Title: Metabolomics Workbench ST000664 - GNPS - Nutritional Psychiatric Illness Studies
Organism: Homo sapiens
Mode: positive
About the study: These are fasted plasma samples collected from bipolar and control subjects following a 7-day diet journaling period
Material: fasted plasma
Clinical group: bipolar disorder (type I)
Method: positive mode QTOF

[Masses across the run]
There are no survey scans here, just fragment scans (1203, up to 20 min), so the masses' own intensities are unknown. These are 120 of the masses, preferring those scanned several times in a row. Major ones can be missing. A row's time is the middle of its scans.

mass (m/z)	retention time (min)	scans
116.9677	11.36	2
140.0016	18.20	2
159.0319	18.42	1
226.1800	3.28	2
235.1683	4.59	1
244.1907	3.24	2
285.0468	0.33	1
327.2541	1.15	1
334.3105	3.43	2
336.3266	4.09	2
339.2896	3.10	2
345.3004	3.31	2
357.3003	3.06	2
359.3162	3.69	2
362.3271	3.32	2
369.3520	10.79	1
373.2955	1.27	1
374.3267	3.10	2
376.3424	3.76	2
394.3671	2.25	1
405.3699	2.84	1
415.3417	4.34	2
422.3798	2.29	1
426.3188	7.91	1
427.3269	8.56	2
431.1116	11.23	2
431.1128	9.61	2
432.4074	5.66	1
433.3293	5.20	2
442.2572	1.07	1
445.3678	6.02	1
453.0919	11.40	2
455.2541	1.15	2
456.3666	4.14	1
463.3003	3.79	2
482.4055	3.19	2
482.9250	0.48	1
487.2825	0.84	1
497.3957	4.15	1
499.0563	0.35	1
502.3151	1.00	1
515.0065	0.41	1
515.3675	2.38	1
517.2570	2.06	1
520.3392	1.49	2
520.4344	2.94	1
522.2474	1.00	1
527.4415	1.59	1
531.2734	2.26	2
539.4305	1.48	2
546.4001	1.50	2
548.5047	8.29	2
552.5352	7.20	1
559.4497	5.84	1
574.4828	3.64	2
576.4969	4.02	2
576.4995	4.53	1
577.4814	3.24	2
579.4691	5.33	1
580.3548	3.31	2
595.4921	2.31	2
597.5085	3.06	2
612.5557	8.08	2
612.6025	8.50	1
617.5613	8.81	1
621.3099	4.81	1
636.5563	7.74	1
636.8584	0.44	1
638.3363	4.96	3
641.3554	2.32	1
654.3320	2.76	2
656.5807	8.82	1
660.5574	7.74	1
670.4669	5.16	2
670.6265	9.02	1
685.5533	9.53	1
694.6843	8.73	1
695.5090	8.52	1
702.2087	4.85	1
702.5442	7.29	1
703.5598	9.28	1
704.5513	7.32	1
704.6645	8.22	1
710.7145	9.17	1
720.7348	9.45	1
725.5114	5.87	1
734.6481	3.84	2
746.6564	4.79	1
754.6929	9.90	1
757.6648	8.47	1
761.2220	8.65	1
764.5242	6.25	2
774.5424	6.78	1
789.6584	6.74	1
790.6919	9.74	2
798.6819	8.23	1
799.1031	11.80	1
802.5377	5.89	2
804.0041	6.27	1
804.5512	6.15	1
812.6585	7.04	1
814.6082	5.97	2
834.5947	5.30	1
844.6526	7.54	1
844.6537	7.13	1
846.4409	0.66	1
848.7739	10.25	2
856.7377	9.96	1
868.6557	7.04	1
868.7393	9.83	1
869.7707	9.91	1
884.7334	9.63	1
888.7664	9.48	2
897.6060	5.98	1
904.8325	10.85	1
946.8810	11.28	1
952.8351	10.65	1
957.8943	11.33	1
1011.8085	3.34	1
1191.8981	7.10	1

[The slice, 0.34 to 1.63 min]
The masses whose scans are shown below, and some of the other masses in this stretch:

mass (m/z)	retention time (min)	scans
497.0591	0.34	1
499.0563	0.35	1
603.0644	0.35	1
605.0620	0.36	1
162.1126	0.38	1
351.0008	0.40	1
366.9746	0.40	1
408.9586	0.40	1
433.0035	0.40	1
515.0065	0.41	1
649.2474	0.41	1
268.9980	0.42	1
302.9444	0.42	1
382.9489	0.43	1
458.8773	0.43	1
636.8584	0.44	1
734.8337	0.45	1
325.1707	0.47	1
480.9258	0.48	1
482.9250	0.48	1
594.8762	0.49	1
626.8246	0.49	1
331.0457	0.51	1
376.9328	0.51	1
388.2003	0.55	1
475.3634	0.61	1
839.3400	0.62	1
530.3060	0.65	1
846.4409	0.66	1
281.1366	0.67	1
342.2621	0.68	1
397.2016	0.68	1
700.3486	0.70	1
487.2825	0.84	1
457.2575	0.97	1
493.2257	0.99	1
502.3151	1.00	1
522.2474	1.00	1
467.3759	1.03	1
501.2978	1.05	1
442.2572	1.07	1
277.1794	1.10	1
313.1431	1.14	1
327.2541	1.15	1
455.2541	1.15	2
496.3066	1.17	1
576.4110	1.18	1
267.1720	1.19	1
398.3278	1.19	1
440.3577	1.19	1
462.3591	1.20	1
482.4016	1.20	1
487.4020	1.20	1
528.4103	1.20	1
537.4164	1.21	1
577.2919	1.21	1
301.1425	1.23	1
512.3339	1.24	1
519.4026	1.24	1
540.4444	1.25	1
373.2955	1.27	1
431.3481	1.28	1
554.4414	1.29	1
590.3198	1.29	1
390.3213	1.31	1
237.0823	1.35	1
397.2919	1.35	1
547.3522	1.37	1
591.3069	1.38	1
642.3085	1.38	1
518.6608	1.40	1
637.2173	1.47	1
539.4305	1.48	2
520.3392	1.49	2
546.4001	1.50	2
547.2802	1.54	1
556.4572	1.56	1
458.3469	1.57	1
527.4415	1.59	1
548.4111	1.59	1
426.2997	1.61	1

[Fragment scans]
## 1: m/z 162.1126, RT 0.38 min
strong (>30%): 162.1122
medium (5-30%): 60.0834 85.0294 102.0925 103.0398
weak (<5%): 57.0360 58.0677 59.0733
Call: The ion is C7H16NO3+. Class: Organonitrogen compounds.
Peak formulas, by exact mass:
  162.1122 C7H16NO3+ precursor
  103.0398 C4H7O3+ (loss of C3H9N)
  102.0925 C5H12NO+ (loss of C2H4O2)
  85.0294 C4H5O2+

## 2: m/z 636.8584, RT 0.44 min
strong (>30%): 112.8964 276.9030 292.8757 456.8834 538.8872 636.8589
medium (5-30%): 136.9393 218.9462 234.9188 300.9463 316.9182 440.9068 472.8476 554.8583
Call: Likely inorganic or metal-containing ion.

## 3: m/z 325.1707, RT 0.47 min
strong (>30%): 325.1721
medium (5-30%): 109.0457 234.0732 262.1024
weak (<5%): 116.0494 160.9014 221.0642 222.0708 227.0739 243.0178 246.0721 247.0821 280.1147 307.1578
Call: Neutral formula C20H21FN2O ([M+H]+); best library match Citalopram, SMILES CN(C)CCCC1(c2ccc(F)cc2)OCc2cc(C#N)ccc21.
Peak formulas, by exact mass:
  325.1721 C20H22FN2O+ precursor
  280.1147 C18H15FNO+ (loss of C2H7N)
  262.1024 C18H13FN+
  227.0739 C14H10FNO+•
  222.0708 C15H9FN+
  221.0642 C15H8FN+•
  116.0494 C8H6N+
  109.0457 C7H6F+ fluorobenzyl

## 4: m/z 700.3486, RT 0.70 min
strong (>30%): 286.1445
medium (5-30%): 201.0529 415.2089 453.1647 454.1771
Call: Not annotated.

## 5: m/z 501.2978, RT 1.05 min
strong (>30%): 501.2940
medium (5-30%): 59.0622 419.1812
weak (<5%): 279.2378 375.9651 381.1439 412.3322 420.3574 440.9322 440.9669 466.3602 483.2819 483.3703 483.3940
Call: Not annotated.

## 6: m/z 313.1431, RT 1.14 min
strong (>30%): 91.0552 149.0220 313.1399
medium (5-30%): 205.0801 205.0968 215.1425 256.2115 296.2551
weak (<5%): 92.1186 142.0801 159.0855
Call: The ion is C19H21O4+. This scan alone may not settle the call.

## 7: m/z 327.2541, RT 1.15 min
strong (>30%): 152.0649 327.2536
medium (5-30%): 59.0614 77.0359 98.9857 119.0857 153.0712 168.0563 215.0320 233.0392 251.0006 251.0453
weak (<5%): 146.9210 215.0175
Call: Best ion formula, uncertain: C19H35O4+. This spectrum alone may not be enough to confirm it.

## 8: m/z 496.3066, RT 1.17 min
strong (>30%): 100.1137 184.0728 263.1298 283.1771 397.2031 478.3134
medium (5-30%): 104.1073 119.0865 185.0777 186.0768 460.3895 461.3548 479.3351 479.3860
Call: Small ions: 119.0865 C9H11+, 104.1073 C5H14NO+. Commonly read as 104.1073 (choline), though other structures fit.

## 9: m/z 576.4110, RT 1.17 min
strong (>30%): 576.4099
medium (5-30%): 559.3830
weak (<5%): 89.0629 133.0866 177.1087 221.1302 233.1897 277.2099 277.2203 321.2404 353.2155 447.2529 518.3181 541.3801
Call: Likely formula C30H54O9 ([M+NH4]+, ion C30H58NO9+). This scan alone may not settle the call.
Peak formulas, by exact mass:
  576.4099 C30H58NO9+ precursor
  559.3830 C30H55O9+ (loss of NH3)
  353.2155 C16H33O8+
  233.1897 C16H25O+
  133.0866 C6H13O3+
Candidates for C30H54O9 [M+NH4]+, with the chance of each:
  Anapoe-X-114, CC(C)(C)CC(C)(C)c1ccc(OCCOCCOCCOCCOCCOCCOCCOCCO)cc1, p=0.40
  CCCCCCCCc1ccc(OCCOCCOCCOCCOCCOCCOCCOCCO)cc1, p=0.26
  other, p=0.34

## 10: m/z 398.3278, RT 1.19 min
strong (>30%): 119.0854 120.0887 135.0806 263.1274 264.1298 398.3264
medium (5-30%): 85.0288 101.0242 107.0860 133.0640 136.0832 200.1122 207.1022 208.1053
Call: Best ion formula, uncertain: C23H44NO4+.

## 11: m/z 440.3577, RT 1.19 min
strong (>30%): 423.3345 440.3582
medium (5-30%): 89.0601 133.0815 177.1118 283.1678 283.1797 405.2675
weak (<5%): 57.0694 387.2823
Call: Likely formula C22H46O7 ([M+NH4]+, ion C22H50NO7+). This scan alone may not settle the call.
Peak formulas, by exact mass:
  440.3582 C22H50NO7+ precursor
  423.3345 C22H47O7+ (loss of NH3)
  177.1118 C8H17O4+
  89.0601 C4H9O2+
  57.0694 C4H9+
Candidates for C22H46O7 [M+NH4]+, with the chance of each:
  CCCCCCCCCCOCCOCCOCCOCCOCCOCCO, p=0.39
  CC(C)CCCCCCCOCCOCCOCCOCCOCCOCCO, p=0.04
  CCC(C)CCCCCCOCCOCCOCCOCCOCCOCCO (in silico), p=0.03
  other, p=0.54

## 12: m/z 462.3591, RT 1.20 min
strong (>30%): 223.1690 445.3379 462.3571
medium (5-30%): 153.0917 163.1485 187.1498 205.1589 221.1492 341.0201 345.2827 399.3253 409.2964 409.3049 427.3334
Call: Best ion formula, uncertain: C28H48NO4+.

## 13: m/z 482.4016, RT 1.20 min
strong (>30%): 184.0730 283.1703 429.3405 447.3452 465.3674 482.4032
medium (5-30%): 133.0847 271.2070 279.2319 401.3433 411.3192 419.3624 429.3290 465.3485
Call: No confident match or formula.

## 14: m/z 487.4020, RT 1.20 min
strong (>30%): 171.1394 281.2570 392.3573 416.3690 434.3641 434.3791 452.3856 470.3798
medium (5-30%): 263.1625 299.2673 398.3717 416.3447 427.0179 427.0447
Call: Best ion formula, uncertain: C28H55O6+. This scan alone may not settle the call.

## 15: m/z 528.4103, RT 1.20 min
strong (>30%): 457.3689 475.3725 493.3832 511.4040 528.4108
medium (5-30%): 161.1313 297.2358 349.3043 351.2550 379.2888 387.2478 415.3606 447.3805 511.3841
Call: Best ion formula, uncertain: C26H58NO9+. This scan alone may not settle the call.

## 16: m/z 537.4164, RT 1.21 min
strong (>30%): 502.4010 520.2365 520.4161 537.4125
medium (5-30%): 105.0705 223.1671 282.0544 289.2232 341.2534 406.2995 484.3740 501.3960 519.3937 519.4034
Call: Precursor loses 2 H2O to 501.3960. Small ions: 105.0705 C8H9+.

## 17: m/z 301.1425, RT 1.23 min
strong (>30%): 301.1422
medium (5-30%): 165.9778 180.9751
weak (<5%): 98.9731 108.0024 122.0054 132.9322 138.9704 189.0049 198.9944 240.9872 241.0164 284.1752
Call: Best ion formula, uncertain: C16H22NaO4+.

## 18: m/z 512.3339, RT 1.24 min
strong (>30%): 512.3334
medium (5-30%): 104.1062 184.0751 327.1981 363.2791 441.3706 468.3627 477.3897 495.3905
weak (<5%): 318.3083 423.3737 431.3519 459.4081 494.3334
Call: The ion is C24H51NO8P+. This scan alone may not settle the call.

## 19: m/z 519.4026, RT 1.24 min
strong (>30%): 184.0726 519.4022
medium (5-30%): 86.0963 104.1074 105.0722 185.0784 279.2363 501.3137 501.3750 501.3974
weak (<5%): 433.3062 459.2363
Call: Small ions: 104.1074 C5H14NO+, 86.0963 C5H12N+.

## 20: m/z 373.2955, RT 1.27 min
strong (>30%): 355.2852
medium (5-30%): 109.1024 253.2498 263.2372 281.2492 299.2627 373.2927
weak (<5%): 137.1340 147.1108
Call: A weak lead: MG 18:1;O, C21H40O5, [M+H]+.
Peak formulas, by exact mass:
  373.2927 C21H41O5+ precursor
  355.2852 C21H39O4+ (loss of H2O)
  281.2492 C18H33O2+ (loss of C3H8O3)
  263.2372 C18H31O+
  109.1024 C8H13+

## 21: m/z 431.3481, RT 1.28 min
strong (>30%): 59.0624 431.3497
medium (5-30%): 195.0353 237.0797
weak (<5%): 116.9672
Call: The ion is C23H47N2O5+. This ion alone may not settle the call.

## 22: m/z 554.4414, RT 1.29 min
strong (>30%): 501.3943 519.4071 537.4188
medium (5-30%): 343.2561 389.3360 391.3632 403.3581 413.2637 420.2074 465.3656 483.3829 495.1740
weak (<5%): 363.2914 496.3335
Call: Precursor loses NH3 to 537.4188, H2O + NH3 to 519.4071.

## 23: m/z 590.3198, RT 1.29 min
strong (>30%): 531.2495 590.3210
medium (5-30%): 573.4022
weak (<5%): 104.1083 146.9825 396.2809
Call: Likely the lipid LPC 22:6 (C30H50NO7P, [M+Na]+).
Peak formulas, by exact mass:
  590.3210 C30H50NNaO7P+ precursor
  531.2495 C27H41NaO7P+ (loss of C3H9N)
  146.9825 C2H5NaO4P+
  104.1083 C5H14NO+

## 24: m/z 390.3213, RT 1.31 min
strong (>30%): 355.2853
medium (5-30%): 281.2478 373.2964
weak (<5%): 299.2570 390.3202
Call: Elutes with scan 20, and the two masses fit one molecule, C21H40O5, as [M+H]+ there and [M+NH4]+ here. The ion is then C21H44NO5+.
Peak formulas, by exact mass:
  390.3202 C21H44NO5+ precursor
  373.2964 C21H41O5+ (loss of NH3)
  355.2853 C21H39O4+ (loss of H2O + NH3)
  299.2570 C18H35O3+ (loss of C3H9NO2)
  281.2478 C18H33O2+

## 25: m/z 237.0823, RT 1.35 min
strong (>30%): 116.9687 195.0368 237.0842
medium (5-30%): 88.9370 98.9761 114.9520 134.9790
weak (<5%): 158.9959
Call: Likely inorganic or metal-containing ion.

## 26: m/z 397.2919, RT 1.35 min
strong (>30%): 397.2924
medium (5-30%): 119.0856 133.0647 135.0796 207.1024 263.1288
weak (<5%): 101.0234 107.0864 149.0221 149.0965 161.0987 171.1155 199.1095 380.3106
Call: The ion is C21H42NaO5+. This ion alone may not settle the call.

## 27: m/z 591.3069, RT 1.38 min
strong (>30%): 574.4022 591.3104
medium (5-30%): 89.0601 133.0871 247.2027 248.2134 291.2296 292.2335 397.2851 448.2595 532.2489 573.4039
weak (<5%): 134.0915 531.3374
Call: Small ions: 133.0871 C6H13O3+, 89.0601 C4H9O2+.

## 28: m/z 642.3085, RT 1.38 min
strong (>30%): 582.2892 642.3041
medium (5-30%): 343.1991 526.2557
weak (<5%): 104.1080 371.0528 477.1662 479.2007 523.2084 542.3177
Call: Precursor loses C2H4O2 to 582.2892. Small ions: 104.1080 C5H14NO+.

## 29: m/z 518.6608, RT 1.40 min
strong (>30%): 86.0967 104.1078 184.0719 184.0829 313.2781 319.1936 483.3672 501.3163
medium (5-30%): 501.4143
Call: Small ions: 104.1078 C5H14NO+, 86.0967 C5H12N+. Commonly read as 104.1078 (choline), though other structures fit.

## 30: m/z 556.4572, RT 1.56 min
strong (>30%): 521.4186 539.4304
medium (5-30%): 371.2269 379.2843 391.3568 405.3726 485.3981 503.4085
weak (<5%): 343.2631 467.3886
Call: Best formula C32H58O6 as [M+NH4]+; not identified further.
Peak formulas, by exact mass:
  539.4304 C32H59O6+ (loss of NH3)
  521.4186 C32H57O5+ (loss of H2O + NH3)
  503.4085 C32H55O4+ (loss of 2 H2O + NH3)
  485.3981 C32H53O3+
  467.3886 C32H51O2+
  405.3726 C27H49O2+
  391.3568 C26H47O2+

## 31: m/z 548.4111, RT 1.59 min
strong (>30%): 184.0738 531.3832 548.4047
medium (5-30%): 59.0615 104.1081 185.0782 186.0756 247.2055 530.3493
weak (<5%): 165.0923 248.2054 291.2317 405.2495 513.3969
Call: Small ions: 165.0923 C10H13O2+, 104.1081 C5H14NO+, 59.0615 C2H7N2+. Commonly read as 104.1081 (choline), though other structures fit.

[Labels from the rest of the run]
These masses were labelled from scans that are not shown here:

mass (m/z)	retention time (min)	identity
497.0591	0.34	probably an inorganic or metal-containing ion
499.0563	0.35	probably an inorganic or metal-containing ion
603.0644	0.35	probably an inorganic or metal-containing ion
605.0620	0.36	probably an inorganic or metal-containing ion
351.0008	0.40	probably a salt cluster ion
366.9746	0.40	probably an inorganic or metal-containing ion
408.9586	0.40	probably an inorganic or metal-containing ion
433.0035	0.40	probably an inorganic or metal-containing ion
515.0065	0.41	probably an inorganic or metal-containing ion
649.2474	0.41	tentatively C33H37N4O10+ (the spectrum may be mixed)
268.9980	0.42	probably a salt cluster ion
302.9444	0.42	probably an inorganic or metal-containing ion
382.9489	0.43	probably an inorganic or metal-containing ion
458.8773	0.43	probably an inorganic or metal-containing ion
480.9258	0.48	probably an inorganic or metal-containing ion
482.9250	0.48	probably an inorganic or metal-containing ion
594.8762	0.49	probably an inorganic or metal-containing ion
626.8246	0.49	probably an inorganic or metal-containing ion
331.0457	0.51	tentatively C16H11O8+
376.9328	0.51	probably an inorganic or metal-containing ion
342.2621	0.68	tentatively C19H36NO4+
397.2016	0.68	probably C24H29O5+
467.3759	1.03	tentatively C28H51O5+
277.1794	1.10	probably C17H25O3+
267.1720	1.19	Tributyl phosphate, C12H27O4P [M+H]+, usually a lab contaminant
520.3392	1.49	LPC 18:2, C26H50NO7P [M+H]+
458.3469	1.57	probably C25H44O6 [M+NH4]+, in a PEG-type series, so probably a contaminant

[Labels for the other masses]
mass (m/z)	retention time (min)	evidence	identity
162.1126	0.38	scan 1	C7H16NO3+
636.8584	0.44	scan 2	probably an inorganic or metal-containing ion
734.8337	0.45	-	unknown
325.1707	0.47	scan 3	putatively Citalopram, C20H21FN2O [M+H]+
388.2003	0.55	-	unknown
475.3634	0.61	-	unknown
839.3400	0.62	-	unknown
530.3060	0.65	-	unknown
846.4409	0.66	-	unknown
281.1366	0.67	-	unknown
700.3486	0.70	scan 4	unknown
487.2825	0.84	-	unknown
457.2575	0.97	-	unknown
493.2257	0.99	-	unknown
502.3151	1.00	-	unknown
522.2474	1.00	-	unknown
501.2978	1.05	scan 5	unknown
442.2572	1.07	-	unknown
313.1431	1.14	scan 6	probably C19H21O4+
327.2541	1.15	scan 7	tentatively C19H35O4+
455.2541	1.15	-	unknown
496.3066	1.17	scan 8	unknown
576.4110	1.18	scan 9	probably C30H54O9 [M+NH4]+
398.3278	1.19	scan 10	tentatively C23H44NO4+
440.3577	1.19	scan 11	probably C22H46O7 [M+NH4]+
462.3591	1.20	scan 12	tentatively C28H48NO4+
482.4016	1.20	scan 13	unknown
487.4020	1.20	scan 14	tentatively C28H55O6+
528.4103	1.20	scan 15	tentatively C26H58NO9+
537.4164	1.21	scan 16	unknown
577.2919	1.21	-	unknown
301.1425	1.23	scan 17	tentatively C16H22NaO4+
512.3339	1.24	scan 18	probably C24H51NO8P+
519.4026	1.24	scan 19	unknown
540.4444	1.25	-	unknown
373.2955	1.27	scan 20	tentatively MG 18:1;O, C21H40O5 [M+H]+
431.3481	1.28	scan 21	probably C23H47N2O5+
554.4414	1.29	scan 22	unknown
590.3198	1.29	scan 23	likely LPC 22:6, C30H50NO7P [M+Na]+
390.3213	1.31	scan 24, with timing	probably [M+NH4]+ of the molecule that gives 373.2955 (tentatively MG 18:1;O)
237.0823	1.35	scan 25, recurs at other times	probably an inorganic or metal-containing ion (perhaps background, or a peak's tail)
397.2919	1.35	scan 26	probably C21H42NaO5+
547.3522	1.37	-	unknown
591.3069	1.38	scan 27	unknown
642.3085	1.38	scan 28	unknown
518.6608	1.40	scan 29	unknown
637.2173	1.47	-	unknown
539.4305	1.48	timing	probably [M+H]+ of the molecule that gives 556.4572 (C32H58O6)
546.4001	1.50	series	probably a PEG-type polymer or detergent, in a series 44.026 Da apart in neutral mass
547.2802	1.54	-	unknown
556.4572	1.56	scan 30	probably C32H58O6 [M+NH4]+
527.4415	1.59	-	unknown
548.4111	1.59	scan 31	unknown
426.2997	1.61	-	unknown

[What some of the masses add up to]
- At 1.27 min, 2 masses probably come from one molecule, tentatively MG 18:1;O (C21H40O5): 373.2955 [M+H]+ and 390.3213 [M+NH4]+.
- At 1.56 min, 2 masses probably come from one molecule, C32H58O6: 556.4572 [M+NH4]+ and 539.4305 [M+H]+.